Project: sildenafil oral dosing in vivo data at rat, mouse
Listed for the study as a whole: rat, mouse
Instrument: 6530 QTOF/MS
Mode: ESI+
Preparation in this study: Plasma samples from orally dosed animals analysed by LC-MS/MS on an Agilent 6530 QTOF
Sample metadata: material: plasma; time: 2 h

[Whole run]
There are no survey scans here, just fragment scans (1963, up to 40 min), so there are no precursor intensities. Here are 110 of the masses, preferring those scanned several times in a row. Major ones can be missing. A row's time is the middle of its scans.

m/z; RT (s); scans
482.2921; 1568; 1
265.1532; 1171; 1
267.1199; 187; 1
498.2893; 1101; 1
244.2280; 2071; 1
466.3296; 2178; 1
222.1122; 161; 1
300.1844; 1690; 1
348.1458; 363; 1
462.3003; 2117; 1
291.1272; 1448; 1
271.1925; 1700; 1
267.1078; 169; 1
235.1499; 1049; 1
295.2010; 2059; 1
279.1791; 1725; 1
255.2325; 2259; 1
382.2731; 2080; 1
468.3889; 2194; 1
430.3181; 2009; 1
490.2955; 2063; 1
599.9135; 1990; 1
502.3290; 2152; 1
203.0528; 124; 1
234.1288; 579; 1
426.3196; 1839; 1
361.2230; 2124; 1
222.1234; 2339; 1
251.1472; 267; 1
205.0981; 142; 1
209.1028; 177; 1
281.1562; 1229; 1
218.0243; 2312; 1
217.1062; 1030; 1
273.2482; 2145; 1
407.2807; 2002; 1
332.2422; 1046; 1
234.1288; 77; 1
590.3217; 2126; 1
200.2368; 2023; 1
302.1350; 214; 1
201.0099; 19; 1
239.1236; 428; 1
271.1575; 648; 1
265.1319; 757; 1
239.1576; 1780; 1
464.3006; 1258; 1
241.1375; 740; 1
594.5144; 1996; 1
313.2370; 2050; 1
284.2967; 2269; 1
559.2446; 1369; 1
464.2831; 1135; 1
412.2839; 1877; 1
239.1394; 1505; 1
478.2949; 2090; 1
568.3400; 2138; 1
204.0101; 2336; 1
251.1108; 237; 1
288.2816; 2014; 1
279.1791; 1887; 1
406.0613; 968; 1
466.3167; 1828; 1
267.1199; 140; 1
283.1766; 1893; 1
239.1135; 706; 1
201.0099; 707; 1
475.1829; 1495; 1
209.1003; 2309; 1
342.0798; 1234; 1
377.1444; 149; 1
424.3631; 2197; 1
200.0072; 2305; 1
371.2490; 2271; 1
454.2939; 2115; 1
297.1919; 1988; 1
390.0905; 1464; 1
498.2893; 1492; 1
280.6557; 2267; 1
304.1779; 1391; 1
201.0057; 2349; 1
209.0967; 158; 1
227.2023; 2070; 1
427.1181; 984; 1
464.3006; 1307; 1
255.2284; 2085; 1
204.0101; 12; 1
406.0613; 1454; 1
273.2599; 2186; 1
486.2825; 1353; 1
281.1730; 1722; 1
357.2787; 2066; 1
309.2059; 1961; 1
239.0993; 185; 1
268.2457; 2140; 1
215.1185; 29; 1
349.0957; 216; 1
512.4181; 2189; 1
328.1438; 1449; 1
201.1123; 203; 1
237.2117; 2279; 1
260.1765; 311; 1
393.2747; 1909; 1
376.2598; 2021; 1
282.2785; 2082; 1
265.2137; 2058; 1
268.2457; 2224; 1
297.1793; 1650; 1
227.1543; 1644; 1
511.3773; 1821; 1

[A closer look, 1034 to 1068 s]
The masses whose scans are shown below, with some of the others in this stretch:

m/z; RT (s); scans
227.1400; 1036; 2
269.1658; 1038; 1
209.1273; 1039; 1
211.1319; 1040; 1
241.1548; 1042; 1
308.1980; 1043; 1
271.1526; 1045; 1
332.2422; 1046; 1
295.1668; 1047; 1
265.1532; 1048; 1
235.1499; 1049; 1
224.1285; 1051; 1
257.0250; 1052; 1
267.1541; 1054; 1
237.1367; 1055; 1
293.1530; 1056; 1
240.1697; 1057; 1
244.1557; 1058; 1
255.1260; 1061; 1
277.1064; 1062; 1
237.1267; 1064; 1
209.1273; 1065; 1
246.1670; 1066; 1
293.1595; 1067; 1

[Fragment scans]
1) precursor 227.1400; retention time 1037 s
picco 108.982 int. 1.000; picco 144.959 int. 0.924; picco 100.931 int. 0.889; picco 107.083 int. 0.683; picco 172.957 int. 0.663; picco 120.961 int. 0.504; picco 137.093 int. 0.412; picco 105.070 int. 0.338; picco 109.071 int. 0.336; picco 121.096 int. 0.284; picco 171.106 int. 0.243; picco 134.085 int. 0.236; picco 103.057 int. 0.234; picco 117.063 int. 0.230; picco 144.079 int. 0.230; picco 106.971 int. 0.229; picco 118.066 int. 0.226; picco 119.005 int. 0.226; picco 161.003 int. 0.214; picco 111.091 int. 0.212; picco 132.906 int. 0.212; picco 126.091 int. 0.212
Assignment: Tentative composition C11H19N2O3+. The call may need more than this one scan. Some main peaks are unassigned, so the spectrum may be mixed.

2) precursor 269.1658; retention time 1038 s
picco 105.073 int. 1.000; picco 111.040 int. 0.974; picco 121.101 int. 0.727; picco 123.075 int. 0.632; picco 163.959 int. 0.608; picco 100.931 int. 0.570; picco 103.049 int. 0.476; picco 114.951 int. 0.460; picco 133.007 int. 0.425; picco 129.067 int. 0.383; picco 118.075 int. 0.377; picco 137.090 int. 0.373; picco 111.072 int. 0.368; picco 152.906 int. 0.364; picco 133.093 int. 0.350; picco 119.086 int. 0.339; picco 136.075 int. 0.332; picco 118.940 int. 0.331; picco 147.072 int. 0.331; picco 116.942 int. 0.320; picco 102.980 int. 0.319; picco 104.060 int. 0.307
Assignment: By mass alone: 121.101 C9H13+, 119.086 C9H11+. Formula: undetermined. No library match.

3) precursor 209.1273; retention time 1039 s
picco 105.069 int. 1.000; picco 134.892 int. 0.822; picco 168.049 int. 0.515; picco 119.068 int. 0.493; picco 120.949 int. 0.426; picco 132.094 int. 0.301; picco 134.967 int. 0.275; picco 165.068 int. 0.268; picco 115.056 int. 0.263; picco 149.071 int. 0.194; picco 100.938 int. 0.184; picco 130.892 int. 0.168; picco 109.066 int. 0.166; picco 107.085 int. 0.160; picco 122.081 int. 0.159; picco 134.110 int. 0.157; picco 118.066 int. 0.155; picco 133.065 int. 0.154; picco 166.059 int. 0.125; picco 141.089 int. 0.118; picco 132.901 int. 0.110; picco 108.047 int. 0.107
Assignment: The ion at 105.069 would be the monomer if this is a proton-bound dimer. By mass alone: 107.085 C8H11+, 105.069 C8H9+. Formula: undetermined. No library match.

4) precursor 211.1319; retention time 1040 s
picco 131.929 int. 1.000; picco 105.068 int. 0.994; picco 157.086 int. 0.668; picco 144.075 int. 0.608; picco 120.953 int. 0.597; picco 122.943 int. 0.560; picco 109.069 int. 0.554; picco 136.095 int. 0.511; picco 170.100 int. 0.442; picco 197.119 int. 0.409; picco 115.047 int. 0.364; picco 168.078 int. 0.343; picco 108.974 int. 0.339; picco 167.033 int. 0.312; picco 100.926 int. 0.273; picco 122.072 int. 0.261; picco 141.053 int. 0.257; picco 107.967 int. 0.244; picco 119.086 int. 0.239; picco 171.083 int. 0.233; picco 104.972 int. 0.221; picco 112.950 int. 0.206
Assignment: By mass alone: 119.086 C9H11+. Formula: undetermined. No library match.

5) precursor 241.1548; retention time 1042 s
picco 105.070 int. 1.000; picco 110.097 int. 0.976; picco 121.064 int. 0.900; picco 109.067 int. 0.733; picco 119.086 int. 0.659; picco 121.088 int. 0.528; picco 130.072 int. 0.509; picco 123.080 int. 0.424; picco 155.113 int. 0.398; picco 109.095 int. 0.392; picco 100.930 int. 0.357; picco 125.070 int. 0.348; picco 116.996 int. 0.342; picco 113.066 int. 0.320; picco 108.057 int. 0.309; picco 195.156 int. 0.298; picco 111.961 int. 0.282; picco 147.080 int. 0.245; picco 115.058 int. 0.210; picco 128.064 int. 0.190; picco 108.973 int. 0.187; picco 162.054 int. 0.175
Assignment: Tentative composition C12H21N2O3+. Some main peaks are unassigned, so the spectrum may be mixed.

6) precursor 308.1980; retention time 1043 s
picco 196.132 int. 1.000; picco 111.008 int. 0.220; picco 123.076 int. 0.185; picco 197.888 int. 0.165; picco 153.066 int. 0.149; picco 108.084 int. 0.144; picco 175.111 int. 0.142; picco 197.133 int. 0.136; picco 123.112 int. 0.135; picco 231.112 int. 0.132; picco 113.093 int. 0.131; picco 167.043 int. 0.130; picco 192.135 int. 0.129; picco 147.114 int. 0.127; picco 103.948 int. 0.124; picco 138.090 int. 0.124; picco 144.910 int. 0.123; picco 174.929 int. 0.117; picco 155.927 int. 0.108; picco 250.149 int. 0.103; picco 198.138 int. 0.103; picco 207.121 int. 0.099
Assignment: Tentative composition C16H26N3O3+.
Annotated peaks:
  231.112 C13H15N2O2+
  196.132 C11H18NO2+
  192.135 C7H18N3O3+
  175.111 C10H13N3+•
  153.066 C7H9N2O2+
  147.114 C6H15N2O2+
  111.008 C5H3O3+

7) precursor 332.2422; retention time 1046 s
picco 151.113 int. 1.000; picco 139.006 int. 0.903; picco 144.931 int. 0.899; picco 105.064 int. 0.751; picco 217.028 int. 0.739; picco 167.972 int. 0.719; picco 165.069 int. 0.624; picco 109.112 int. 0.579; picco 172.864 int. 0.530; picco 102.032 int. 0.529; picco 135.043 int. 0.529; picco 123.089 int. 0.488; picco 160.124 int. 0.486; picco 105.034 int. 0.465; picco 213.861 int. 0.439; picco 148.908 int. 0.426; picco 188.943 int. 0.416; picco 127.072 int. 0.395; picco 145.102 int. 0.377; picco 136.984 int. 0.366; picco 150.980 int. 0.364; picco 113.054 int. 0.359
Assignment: By mass alone: 145.102 C11H13+. Formula: undetermined. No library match.

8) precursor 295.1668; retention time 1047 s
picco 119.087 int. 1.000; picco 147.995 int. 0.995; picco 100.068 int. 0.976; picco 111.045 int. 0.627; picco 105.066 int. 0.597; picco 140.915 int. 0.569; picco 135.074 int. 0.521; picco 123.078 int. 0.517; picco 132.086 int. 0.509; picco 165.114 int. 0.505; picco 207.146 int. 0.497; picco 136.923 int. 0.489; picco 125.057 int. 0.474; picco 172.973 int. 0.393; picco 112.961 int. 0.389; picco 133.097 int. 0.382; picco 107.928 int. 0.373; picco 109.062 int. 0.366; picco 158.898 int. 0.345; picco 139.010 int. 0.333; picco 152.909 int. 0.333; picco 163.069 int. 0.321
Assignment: By mass alone: 111.045 C6H7O2+, 105.066 C3H9N2O2+. Formula: undetermined. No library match.

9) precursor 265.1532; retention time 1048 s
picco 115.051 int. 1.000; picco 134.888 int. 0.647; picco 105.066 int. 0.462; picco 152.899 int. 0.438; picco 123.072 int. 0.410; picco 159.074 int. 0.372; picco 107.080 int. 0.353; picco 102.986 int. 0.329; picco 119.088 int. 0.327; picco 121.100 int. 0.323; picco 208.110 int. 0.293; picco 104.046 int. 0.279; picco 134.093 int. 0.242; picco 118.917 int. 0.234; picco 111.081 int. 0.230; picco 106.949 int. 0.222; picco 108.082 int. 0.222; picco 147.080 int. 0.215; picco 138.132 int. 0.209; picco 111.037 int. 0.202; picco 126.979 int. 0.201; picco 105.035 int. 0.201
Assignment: By mass alone: 111.081 C7H11O+, 105.066 C3H9N2O2+. Formula: undetermined. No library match.

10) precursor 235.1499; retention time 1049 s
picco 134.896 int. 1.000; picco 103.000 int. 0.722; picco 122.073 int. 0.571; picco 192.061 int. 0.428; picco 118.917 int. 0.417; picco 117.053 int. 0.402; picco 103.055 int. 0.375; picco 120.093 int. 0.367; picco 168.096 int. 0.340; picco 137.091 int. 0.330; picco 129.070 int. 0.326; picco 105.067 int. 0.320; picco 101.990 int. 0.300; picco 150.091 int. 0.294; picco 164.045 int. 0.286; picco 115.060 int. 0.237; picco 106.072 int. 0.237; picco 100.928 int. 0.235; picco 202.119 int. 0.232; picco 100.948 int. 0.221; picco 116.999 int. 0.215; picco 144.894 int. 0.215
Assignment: By mass alone: 129.070 C10H9+, 103.055 C8H7+. Formula: undetermined. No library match.

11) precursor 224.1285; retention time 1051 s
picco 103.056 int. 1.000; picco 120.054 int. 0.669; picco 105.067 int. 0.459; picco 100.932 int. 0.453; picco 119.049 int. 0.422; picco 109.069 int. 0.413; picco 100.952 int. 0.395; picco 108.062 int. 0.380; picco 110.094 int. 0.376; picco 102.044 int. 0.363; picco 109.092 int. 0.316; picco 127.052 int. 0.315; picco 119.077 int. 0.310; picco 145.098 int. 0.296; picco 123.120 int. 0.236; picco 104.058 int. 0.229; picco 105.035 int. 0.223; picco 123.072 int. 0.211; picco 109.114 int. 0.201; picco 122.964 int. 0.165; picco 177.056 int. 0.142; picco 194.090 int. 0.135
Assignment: Tentative composition C12H18NO3+. Some main peaks are unassigned, so the spectrum may be mixed.

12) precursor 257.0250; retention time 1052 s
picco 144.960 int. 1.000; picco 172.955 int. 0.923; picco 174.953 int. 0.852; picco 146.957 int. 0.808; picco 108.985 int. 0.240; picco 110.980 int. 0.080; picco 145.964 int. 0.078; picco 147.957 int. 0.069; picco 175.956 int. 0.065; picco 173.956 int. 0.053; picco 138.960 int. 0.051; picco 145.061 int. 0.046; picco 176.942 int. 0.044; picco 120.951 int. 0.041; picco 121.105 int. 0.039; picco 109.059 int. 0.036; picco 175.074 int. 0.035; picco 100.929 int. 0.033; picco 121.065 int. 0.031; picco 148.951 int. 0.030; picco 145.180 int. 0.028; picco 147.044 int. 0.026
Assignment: Reads as inorganic or metal-containing ion.

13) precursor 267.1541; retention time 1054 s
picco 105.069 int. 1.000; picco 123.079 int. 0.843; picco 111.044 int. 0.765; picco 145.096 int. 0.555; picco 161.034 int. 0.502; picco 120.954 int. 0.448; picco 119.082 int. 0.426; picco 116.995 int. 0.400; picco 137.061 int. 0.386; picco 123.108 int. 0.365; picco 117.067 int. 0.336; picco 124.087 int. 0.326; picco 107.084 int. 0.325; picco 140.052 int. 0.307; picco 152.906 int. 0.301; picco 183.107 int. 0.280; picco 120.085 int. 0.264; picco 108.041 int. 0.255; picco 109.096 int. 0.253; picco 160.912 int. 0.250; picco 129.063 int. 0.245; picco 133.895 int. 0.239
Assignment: By mass alone: 145.096 C6H13N2O2+. Formula: undetermined. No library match.

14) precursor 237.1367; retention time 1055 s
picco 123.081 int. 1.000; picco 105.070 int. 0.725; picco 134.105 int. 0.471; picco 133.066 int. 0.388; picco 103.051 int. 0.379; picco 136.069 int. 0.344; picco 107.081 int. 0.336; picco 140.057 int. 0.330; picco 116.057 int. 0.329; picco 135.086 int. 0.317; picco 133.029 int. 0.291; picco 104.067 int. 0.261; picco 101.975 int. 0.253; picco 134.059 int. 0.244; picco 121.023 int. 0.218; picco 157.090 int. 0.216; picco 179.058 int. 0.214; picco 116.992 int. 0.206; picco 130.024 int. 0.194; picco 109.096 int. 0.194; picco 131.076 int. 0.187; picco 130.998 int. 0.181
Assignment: By mass alone: 107.081 C3H11N2O2+, 105.070 C8H9+. Formula: undetermined. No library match.

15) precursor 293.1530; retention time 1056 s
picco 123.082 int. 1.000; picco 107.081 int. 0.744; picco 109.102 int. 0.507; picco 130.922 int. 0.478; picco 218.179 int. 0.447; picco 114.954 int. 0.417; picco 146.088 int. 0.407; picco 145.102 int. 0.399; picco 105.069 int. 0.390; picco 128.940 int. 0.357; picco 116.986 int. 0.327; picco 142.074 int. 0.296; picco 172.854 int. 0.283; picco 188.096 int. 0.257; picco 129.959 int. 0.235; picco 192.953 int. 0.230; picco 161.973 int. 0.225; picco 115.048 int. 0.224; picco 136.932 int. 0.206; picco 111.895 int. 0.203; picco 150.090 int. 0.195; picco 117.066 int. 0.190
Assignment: By mass alone: 145.102 C11H13+, 117.066 C4H9N2O2+, 109.102 C8H13+, 107.081 C3H11N2O2+, 105.069 C8H9+. Formula: undetermined. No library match.

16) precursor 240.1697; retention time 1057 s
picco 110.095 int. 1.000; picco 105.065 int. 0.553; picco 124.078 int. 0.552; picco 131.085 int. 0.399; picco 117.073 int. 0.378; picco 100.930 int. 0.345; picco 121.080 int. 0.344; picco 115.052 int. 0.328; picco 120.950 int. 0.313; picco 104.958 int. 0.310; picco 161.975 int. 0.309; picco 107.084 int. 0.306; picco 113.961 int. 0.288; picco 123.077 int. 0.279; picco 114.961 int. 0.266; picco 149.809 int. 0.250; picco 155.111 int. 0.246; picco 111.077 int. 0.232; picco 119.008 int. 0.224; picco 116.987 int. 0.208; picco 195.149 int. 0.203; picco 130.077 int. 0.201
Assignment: By mass alone: 105.065 C3H9N2O2+. Formula: undetermined. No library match.

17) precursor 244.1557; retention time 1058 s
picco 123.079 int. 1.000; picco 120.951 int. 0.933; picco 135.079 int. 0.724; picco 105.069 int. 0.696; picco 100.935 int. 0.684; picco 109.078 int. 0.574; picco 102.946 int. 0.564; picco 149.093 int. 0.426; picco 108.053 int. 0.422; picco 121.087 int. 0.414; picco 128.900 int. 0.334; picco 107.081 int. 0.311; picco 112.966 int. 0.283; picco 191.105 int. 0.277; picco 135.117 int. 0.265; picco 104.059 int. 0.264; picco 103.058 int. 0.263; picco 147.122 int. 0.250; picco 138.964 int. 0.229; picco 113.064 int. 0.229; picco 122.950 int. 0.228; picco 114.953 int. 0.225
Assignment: Tentative composition C12H22NO4+. Some main peaks are unassigned, so the spectrum may be mixed.

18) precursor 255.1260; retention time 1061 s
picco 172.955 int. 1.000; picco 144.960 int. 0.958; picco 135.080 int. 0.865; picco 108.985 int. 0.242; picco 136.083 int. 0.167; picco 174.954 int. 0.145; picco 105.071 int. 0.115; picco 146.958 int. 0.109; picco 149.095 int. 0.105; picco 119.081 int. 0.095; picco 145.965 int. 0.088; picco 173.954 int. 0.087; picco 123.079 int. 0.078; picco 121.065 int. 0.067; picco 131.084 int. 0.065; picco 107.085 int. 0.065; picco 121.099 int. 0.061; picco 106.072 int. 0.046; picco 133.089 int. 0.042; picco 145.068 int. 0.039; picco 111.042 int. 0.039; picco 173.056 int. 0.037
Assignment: By mass alone: 107.085 C8H11+. Formula: undetermined. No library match.

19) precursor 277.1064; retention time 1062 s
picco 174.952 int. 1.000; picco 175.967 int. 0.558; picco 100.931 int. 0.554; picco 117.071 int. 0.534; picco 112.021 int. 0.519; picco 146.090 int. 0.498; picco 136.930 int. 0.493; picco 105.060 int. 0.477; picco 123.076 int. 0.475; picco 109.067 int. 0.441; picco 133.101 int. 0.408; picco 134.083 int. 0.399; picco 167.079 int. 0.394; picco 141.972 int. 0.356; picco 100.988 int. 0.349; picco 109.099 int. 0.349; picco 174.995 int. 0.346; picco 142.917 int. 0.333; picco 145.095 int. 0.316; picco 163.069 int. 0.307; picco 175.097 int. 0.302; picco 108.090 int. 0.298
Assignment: Tentative composition C15H17O5+. This scan alone may not settle the call. Some main peaks are unassigned, so the spectrum may be mixed.

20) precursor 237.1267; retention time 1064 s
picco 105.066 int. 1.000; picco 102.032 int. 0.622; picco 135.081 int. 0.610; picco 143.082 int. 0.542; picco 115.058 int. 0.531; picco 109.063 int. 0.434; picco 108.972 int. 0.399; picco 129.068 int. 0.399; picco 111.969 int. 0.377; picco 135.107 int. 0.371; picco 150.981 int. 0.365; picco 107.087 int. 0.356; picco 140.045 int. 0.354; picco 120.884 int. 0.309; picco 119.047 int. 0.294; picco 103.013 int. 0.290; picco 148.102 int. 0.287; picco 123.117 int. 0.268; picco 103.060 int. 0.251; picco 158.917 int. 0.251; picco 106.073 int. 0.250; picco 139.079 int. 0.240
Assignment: By mass alone: 135.081 C9H11O+, 123.117 C9H15+, 105.066 C3H9N2O2+. Formula: undetermined. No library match.

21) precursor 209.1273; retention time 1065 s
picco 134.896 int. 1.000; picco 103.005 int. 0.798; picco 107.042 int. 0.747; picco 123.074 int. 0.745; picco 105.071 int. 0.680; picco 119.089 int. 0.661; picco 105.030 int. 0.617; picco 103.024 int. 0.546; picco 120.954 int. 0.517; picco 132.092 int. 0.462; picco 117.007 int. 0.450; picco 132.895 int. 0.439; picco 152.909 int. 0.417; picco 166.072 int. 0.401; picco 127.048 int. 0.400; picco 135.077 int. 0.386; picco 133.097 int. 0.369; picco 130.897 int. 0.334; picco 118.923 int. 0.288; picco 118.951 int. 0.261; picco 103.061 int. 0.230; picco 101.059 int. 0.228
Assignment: By mass alone: 133.097 C5H13N2O2+, 105.071 C8H9+. Formula: undetermined. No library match.

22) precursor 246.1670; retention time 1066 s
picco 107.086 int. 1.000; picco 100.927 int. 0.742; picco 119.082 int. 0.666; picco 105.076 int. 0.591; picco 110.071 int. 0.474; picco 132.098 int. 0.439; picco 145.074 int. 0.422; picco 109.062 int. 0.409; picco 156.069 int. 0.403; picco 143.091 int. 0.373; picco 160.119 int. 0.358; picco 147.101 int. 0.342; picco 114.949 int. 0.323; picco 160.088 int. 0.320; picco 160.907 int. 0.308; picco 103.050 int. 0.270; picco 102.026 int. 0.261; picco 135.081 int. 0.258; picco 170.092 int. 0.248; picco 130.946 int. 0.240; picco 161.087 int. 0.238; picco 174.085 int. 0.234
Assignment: Formula: undetermined. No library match.

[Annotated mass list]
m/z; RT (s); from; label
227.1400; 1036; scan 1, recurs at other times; tentatively C11H19N2O3+ (the spectrum may be mixed) (perhaps background, or a peak's tail)
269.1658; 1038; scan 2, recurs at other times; unassigned (perhaps background, or a peak's tail)
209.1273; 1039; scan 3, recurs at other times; unassigned (perhaps background, or a peak's tail)
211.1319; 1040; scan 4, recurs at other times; unassigned (perhaps background, or a peak's tail)
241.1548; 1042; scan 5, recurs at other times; tentatively C12H21N2O3+ (the spectrum may be mixed) (perhaps background, or a peak's tail)
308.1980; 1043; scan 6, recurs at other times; tentatively C16H26N3O3+ (perhaps background, or a peak's tail)
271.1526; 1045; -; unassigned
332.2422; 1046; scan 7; unassigned
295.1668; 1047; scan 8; unassigned
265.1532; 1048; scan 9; unassigned
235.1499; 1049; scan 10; unassigned
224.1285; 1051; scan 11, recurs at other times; tentatively C12H18NO3+ (the spectrum may be mixed) (perhaps background, or a peak's tail)
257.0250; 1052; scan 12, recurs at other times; probably an inorganic or metal-containing ion (perhaps background, or a peak's tail)
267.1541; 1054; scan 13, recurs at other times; unassigned (perhaps background, or a peak's tail)
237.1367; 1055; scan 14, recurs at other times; unassigned (perhaps background, or a peak's tail)
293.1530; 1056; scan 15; unassigned
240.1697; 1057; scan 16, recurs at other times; unassigned (perhaps background, or a peak's tail)
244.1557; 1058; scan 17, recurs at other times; tentatively C12H22NO4+ (the spectrum may be mixed) (perhaps background, or a peak's tail)
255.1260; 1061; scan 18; unassigned
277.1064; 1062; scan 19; tentatively C15H17O5+ (the spectrum may be mixed)
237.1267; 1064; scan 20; unassigned
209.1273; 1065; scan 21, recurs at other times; unassigned (perhaps background, or a peak's tail)
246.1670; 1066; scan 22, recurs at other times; unassigned (perhaps background, or a peak's tail)
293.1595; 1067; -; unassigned